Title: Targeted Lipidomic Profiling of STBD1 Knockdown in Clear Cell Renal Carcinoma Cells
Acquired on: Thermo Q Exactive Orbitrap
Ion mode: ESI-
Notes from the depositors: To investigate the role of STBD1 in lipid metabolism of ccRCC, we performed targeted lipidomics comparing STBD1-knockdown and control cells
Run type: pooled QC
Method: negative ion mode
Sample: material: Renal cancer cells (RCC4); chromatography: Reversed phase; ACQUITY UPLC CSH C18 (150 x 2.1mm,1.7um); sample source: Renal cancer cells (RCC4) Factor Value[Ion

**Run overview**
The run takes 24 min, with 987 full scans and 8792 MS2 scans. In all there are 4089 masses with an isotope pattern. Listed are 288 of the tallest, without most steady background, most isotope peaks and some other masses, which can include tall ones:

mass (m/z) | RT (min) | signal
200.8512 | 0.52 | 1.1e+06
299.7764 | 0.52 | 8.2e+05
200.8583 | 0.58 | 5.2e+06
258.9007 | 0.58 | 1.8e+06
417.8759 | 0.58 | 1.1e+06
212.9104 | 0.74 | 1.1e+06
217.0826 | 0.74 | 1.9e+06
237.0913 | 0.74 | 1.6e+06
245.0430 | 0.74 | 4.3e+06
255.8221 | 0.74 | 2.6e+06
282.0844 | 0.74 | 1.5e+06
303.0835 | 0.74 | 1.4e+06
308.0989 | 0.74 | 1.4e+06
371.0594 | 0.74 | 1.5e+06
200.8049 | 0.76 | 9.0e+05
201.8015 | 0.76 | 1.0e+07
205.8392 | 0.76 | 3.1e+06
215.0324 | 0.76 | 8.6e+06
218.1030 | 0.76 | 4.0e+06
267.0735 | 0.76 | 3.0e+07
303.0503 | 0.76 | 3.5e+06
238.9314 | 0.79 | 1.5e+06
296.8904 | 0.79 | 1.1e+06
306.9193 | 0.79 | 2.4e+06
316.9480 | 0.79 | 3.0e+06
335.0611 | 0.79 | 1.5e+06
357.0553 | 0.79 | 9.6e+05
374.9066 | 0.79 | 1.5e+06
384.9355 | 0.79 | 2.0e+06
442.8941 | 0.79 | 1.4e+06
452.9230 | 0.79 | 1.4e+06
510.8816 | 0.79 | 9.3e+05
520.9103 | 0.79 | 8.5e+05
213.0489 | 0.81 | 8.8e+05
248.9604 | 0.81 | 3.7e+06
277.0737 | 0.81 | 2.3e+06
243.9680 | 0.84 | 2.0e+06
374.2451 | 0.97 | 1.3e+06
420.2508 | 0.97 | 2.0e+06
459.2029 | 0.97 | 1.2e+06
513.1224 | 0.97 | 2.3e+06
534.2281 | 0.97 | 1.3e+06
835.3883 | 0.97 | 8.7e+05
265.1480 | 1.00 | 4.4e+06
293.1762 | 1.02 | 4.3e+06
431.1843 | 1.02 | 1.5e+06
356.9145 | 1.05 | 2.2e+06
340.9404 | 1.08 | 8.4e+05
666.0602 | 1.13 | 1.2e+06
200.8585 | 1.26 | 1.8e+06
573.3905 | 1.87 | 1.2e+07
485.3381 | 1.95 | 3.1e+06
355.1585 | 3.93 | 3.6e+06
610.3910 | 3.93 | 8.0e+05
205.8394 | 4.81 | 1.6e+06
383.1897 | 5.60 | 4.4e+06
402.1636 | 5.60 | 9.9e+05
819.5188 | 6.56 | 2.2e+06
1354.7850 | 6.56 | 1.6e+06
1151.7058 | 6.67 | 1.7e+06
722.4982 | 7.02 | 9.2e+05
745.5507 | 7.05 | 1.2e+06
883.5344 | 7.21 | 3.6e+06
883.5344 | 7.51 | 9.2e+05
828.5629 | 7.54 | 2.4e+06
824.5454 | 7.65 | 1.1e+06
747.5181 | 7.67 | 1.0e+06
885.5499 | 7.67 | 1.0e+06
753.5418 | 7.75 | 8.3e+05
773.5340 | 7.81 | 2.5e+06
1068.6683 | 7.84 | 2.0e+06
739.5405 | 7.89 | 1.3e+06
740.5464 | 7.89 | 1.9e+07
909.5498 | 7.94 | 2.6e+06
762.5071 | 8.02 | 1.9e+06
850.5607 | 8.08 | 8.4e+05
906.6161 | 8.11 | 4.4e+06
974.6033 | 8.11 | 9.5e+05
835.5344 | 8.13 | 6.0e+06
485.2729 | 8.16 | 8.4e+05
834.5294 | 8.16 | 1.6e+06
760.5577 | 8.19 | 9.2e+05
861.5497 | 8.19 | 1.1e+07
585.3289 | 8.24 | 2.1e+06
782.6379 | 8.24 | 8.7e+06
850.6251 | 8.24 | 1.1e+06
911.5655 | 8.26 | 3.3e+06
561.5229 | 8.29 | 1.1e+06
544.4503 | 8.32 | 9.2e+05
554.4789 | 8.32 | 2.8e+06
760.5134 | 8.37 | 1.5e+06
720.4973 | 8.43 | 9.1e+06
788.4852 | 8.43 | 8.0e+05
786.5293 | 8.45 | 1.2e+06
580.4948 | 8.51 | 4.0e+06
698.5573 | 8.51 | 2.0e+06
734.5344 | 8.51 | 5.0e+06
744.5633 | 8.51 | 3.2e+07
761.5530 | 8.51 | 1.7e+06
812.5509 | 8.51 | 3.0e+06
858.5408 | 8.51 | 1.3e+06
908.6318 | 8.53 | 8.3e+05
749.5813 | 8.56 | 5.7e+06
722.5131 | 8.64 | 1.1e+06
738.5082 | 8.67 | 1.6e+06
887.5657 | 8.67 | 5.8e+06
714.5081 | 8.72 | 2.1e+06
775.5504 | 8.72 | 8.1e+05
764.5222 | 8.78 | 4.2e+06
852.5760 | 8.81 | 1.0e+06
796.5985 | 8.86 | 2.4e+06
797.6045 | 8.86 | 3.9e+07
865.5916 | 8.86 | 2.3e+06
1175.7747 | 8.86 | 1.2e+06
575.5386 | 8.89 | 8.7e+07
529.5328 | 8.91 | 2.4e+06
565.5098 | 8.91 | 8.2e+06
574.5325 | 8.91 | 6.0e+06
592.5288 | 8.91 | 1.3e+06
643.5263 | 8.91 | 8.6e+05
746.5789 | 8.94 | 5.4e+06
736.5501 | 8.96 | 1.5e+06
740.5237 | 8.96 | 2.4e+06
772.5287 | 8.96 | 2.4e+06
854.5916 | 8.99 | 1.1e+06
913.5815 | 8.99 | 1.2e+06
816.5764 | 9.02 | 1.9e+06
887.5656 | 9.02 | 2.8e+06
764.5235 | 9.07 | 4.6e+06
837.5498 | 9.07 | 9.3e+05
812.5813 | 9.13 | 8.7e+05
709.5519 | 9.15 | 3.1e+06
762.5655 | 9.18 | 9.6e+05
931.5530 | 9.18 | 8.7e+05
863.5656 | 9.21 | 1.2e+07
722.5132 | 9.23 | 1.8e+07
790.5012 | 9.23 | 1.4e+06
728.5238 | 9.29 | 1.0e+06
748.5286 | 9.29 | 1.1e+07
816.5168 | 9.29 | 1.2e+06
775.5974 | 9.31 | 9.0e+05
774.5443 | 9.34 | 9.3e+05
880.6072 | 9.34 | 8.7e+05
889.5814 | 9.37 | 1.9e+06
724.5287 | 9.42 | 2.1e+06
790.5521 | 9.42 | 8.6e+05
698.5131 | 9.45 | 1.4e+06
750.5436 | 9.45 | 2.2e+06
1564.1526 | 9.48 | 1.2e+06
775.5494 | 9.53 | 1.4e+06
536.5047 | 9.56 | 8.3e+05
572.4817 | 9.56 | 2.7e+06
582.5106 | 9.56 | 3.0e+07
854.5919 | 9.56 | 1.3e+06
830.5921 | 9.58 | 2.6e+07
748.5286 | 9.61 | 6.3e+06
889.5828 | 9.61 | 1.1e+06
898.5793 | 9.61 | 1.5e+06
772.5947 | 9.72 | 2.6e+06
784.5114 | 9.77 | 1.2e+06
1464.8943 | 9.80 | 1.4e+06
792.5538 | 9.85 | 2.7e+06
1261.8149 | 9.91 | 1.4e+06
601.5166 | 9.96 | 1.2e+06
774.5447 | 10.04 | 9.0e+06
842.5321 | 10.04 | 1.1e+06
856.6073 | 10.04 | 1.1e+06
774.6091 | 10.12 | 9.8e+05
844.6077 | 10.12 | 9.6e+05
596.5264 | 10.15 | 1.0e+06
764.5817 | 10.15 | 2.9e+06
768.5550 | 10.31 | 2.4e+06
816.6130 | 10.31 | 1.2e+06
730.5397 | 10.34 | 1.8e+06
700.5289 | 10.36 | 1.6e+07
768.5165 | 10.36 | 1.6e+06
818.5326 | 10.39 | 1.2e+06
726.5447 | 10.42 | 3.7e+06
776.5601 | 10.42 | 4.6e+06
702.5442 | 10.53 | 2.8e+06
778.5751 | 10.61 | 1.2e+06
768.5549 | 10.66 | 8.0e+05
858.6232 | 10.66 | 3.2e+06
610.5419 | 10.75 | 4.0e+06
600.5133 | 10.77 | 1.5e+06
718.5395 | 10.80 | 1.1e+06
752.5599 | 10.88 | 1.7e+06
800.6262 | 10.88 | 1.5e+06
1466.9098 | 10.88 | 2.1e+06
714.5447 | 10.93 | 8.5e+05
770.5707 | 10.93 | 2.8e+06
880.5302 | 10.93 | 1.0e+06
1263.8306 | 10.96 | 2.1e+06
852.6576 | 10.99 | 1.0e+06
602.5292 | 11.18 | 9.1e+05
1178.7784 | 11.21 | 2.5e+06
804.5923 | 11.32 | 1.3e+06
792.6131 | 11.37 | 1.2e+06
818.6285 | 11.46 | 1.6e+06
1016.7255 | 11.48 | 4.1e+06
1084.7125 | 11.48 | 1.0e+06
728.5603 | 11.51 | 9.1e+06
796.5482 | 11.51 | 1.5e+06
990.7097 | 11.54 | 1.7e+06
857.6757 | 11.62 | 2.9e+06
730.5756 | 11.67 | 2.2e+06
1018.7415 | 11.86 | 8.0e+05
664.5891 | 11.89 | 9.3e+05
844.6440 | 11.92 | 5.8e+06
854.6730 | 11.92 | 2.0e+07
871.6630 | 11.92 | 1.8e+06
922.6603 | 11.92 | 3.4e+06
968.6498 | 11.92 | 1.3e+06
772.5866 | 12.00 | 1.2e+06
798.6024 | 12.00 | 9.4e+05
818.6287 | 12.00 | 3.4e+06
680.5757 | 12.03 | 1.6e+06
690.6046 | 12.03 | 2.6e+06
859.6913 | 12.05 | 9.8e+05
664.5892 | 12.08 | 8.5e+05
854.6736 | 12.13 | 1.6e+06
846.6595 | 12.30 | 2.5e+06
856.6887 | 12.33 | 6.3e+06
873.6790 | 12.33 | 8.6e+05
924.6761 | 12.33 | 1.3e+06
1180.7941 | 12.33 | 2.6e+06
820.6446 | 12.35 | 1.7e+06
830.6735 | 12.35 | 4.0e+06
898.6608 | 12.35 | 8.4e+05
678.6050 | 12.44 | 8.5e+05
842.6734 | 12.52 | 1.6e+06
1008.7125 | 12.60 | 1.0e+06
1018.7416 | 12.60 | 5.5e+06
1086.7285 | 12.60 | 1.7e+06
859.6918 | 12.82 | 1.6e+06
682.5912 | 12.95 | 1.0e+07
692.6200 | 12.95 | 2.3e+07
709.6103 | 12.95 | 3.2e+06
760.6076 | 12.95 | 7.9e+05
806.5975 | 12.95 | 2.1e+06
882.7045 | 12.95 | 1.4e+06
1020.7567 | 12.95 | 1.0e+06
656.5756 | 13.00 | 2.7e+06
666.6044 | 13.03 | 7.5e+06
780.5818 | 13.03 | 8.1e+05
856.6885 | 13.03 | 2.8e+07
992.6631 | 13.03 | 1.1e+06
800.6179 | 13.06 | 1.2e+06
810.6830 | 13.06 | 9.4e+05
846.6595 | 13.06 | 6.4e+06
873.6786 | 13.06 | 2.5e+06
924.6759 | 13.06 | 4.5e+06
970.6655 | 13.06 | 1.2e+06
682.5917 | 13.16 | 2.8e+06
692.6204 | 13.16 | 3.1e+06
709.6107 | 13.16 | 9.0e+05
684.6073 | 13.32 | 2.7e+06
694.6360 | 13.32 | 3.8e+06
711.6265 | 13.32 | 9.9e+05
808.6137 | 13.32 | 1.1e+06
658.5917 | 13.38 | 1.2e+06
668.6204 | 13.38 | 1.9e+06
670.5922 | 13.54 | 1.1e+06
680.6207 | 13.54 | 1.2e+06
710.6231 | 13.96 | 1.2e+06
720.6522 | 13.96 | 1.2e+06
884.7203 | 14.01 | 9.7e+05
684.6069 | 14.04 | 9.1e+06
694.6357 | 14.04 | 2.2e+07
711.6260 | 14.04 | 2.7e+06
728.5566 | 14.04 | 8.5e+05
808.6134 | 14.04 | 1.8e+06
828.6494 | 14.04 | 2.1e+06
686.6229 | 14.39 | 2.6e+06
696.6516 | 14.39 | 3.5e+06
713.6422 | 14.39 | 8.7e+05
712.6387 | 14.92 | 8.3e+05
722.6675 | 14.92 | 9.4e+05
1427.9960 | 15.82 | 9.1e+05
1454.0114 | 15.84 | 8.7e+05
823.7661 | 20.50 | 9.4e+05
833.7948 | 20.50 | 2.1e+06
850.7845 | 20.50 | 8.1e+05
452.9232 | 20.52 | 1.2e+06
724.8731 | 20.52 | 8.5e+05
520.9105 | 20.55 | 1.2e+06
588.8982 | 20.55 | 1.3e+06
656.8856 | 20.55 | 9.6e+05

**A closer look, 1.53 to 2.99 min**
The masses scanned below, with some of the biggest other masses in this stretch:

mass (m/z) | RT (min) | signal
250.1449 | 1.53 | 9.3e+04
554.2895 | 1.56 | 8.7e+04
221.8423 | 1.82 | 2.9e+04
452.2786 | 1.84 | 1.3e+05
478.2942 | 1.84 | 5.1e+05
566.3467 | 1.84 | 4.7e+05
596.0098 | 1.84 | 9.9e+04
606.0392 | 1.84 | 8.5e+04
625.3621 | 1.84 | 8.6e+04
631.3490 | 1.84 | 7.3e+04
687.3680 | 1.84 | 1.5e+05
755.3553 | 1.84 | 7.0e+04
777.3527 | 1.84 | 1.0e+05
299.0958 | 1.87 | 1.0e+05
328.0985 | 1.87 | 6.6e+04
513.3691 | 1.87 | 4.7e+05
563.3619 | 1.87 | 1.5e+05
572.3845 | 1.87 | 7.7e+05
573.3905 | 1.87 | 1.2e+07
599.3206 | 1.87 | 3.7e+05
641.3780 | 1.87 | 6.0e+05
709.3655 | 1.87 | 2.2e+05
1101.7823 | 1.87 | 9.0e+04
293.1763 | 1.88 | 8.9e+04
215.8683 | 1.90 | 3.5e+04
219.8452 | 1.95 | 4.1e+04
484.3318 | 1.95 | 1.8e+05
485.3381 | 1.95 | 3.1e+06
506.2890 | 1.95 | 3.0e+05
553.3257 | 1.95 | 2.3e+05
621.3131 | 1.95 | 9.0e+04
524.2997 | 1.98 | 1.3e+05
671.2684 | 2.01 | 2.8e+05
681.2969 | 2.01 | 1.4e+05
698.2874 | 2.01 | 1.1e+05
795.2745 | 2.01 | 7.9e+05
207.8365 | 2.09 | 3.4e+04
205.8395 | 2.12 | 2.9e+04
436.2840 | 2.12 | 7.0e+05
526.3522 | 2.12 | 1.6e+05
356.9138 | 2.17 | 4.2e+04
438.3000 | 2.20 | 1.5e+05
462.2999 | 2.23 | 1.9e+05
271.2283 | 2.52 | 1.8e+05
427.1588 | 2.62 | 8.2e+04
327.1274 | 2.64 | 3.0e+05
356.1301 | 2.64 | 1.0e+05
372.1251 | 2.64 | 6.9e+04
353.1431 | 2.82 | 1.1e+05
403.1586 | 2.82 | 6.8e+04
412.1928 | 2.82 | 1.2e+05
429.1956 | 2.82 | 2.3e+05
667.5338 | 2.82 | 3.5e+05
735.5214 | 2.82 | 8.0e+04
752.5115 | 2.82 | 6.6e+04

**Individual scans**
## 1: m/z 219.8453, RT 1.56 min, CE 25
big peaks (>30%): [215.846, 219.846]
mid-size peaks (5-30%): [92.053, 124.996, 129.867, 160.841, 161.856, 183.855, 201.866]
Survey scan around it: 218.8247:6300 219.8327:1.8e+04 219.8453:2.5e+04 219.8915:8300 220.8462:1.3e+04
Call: Reads as inorganic or metal-containing ion. Confidence 0.80. The spectrum may be mixed.

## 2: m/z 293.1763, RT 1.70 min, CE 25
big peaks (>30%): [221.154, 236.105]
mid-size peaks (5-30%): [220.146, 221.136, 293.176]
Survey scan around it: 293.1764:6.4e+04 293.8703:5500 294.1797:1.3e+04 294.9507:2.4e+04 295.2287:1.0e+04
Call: Likely formula C17H26O4 ([M-H]-, ion C17H25O4-). Confidence 0.99.
Possible structures for C17H26O4 [M-H]- (probability): CC(C)(C)C1=CC(O)(CCC(=O)O)C=C(C(C)(C)C)C1=O: 0.37 | CCOC(=O)C1=CC(O)(C(C)(C)C)C(=O)C(C(C)(C)C)=C1: 0.04 | (3,5-ditert-butyl-4-hydroxyphenyl) 3-hydroxypropanoate, CC(C)(C)c1cc(OC(=O)CCO)cc(C(C)(C)C)c1O: 0.04 | not listed: 0.55

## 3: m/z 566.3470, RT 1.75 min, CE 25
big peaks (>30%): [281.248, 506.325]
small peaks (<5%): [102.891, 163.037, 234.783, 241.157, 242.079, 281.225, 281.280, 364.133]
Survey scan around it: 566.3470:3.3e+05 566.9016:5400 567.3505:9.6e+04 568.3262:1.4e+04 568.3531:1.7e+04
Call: Level 3: LPC 18:1 | C26H52NO7P | [M+HCOO]-. The chain is known only by its carbons and double bonds.

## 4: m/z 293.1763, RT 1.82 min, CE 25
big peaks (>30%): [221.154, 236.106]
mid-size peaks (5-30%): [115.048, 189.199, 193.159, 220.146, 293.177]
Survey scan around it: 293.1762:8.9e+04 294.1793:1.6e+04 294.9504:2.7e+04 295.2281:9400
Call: Likely formula C17H26O4 ([M-H]-, ion C17H25O4-). Confidence 0.97.
Possible structures for C17H26O4 [M-H]- (probability): CC(C)(C)C1=CC(O)(CCC(=O)O)C=C(C(C)(C)C)C1=O: 0.36 | CCOC(=O)C1=CC(O)(C(C)(C)C)C(=O)C(C(C)(C)C)=C1: 0.04 | (3,5-ditert-butyl-4-hydroxyphenyl) 3-hydroxypropanoate, CC(C)(C)c1cc(OC(=O)CCO)cc(C(C)(C)C)c1O: 0.04 | not listed: 0.56

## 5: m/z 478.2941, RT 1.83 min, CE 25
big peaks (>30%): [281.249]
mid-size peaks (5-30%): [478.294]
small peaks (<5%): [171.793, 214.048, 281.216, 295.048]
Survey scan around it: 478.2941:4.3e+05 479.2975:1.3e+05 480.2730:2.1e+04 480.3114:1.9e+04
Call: [M-H]- of LPE 18:1, C23H46NO7P (rule-based lipid annotation). The chain is known only by its carbons and double bonds.

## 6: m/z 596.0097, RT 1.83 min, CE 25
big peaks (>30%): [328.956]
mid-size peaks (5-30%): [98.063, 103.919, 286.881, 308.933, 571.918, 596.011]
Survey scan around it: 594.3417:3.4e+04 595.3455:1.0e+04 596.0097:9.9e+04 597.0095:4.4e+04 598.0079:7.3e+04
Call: Reads as inorganic or metal-containing ion. Confidence 0.65.

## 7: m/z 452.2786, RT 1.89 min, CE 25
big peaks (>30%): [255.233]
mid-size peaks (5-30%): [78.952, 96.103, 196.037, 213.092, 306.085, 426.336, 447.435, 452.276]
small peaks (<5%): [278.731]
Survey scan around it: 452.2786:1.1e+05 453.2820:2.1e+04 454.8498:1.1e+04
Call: Lipid: LPE 16:0 (C21H44NO7P, [M-H]-). Branching and the place of the chain on the backbone are not determined.

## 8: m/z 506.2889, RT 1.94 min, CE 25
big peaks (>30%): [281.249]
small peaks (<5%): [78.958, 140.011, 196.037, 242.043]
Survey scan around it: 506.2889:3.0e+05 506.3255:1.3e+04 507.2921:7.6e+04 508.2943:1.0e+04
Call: Likely formula C24H46NO8P ([M-H]-, ion C24H45NO8P-). Confidence 0.99.
Possible structures for C24H46NO8P [M-H]- (probability): CCCCCCCCC=CCCCCCCCC(=O)OCC(COP(=O)(O)OCCN)OC=O (in silico): 0.15 | CCCCCCCCC=CCCCCCCCC(=O)OC(COC=O)COP(=O)(O)OCCN (in silico): 0.08 | not listed: 0.77

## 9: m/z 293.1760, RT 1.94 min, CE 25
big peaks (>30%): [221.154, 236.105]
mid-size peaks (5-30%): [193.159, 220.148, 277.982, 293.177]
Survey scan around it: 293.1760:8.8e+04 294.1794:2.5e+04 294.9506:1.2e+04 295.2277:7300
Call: Likely formula C17H26O4 ([M-H]-, ion C17H25O4-). Confidence 0.99.
Possible structures for C17H26O4 [M-H]- (probability): CC(C)(C)C1=CC(O)(CCC(=O)O)C=C(C(C)(C)C)C1=O: 0.05 | CCOC(=O)C1=CC(O)(C(C)(C)C)C(=O)C(C(C)(C)C)=C1: 0.04 | CCOC(=O)c1cc(O)c(C(C)(C)C)c(C(C)(C)C)c1O (in silico): 0.04 | not listed: 0.87

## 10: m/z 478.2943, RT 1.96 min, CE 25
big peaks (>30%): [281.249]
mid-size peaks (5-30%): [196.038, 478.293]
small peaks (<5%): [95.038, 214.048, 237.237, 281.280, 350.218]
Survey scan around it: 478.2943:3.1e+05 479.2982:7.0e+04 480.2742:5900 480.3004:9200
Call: [M-H]- of LPE 18:1, C23H46NO7P (rule-based lipid annotation).

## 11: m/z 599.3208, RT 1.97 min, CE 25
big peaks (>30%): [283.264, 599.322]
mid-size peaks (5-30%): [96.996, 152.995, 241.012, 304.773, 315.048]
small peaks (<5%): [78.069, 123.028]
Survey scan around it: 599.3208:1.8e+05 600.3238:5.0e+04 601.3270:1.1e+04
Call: lysophosphatidylinositol; LPI 18:0; C27H53O12P; [M-H]-.

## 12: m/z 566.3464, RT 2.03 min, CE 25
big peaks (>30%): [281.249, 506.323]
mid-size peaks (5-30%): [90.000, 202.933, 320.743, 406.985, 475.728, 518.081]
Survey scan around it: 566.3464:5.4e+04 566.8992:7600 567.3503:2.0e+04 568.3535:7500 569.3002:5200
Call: lysophosphatidylcholine; LPC 18:1; C26H52NO7P; [M+HCOO]-.

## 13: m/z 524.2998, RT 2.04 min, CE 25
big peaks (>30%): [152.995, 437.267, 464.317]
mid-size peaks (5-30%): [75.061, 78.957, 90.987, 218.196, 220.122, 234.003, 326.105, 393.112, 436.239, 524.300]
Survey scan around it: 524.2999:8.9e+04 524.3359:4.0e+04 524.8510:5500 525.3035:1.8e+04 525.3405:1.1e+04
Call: The ion is C24H47NO9P-. Confidence 0.97.

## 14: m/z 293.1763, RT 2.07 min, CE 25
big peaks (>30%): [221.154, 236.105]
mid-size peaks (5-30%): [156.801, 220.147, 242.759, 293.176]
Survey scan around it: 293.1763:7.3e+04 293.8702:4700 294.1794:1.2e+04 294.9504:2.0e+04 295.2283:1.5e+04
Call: Likely formula C17H26O4 ([M-H]-, ion C17H25O4-). Confidence 0.98.
Possible structures for C17H26O4 [M-H]- (probability): CC(C)(C)C1=CC(O)(CCC(=O)O)C=C(C(C)(C)C)C1=O: 0.37 | CCOC(=O)C1=CC(O)(C(C)(C)C)C(=O)C(C(C)(C)C)=C1: 0.04 | (3,5-ditert-butyl-4-hydroxyphenyl) 3-hydroxypropanoate, CC(C)(C)c1cc(OC(=O)CCO)cc(C(C)(C)C)c1O: 0.04 | not listed: 0.55

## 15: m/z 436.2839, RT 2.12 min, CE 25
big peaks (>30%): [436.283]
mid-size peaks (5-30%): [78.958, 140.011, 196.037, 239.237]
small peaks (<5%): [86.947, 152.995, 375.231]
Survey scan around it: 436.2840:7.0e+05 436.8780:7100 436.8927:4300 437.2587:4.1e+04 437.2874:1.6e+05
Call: The ion is C21H43NO6P-. Confidence 1.00.

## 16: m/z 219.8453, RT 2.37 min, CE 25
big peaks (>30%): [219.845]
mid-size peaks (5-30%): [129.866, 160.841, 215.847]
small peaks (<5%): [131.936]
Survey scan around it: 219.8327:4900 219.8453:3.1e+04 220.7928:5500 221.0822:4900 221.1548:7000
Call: Reads as inorganic or metal-containing ion. Confidence 0.65.

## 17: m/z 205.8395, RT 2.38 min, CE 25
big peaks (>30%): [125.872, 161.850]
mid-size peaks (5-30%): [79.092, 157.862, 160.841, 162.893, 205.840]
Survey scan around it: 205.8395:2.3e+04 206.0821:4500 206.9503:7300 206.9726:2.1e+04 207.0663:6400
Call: Reads as inorganic or metal-containing ion. Confidence 0.80.

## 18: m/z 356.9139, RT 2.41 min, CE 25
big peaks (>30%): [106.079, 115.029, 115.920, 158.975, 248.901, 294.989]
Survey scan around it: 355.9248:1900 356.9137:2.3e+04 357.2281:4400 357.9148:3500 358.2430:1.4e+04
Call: Reads as inorganic or metal-containing ion. This scan alone may not settle the call. Confidence 0.78.

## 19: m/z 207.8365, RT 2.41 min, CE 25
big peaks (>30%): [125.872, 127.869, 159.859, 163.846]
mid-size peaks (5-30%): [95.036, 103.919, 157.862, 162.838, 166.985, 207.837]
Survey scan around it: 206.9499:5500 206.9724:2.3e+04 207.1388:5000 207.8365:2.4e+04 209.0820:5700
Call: Reads as inorganic or metal-containing ion. Confidence 0.80.

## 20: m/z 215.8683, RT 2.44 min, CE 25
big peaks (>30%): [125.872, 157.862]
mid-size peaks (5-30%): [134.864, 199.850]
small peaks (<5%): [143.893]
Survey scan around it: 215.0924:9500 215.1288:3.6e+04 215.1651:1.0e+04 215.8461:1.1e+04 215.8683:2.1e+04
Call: Reads as inorganic or metal-containing ion. This scan alone may not settle the call. Confidence 0.78.

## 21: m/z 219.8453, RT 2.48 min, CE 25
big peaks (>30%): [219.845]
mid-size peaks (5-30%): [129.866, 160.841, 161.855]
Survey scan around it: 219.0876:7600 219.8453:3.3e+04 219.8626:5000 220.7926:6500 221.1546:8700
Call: Reads as inorganic or metal-containing ion. This scan alone may not settle the call. Confidence 0.78.

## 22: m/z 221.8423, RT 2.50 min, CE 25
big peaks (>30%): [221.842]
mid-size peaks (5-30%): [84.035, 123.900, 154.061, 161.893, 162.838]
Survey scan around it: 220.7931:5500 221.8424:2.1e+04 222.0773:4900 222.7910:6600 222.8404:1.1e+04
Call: Reads as inorganic or metal-containing ion. Confidence 0.65.

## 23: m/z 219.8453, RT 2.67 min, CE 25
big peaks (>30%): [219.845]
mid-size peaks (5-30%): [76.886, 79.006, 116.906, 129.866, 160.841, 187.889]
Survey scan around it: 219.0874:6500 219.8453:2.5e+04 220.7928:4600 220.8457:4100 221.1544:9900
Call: Reads as inorganic or metal-containing ion. Confidence 0.80.

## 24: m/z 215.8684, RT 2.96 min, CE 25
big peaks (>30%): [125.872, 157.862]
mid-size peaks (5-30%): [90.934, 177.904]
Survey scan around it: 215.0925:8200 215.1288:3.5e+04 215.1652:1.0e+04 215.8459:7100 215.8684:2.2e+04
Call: Reads as inorganic or metal-containing ion. Confidence 0.65.

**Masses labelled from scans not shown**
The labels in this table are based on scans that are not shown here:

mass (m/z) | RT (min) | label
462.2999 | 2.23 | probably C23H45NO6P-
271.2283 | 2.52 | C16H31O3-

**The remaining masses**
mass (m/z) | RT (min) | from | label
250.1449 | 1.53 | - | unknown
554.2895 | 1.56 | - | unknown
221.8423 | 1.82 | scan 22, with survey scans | probably an isotope peak of 219.8452
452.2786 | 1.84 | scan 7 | LPE 16:0, C21H44NO7P [M-H]-
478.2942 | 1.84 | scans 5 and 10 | LPE 18:1, C23H46NO7P [M-H]-
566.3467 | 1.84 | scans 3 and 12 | LPC 18:1, C26H52NO7P [M+HCOO]-
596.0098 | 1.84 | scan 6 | probably an inorganic or metal-containing ion
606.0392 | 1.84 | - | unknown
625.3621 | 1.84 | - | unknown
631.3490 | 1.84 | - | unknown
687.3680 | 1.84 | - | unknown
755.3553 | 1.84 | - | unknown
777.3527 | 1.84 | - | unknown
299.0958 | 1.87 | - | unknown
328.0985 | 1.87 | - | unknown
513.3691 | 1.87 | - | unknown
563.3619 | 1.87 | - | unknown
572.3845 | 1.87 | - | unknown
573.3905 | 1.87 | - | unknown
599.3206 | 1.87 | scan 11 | LPI 18:0, C27H53O12P [M-H]-
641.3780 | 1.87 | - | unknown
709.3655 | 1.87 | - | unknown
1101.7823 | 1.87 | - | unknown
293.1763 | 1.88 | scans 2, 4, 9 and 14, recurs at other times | probably C17H26O4 [M-H]- (perhaps background, or a peak's tail)
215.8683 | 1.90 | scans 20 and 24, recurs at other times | probably an inorganic or metal-containing ion (perhaps background, or a peak's tail)
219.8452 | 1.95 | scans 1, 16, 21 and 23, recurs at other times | probably an inorganic or metal-containing ion (perhaps background, or a peak's tail)
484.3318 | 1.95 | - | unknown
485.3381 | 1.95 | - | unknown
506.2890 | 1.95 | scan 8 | probably C24H46NO8P [M-H]-
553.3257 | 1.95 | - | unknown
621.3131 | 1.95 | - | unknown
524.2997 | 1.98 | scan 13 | C24H47NO9P-
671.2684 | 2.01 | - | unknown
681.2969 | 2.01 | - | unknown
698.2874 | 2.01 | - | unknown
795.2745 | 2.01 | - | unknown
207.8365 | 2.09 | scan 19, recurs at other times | probably an inorganic or metal-containing ion (perhaps background, or a peak's tail)
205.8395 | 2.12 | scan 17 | probably an inorganic or metal-containing ion
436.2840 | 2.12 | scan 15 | C21H43NO6P-
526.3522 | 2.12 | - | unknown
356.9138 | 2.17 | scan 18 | probably an inorganic or metal-containing ion
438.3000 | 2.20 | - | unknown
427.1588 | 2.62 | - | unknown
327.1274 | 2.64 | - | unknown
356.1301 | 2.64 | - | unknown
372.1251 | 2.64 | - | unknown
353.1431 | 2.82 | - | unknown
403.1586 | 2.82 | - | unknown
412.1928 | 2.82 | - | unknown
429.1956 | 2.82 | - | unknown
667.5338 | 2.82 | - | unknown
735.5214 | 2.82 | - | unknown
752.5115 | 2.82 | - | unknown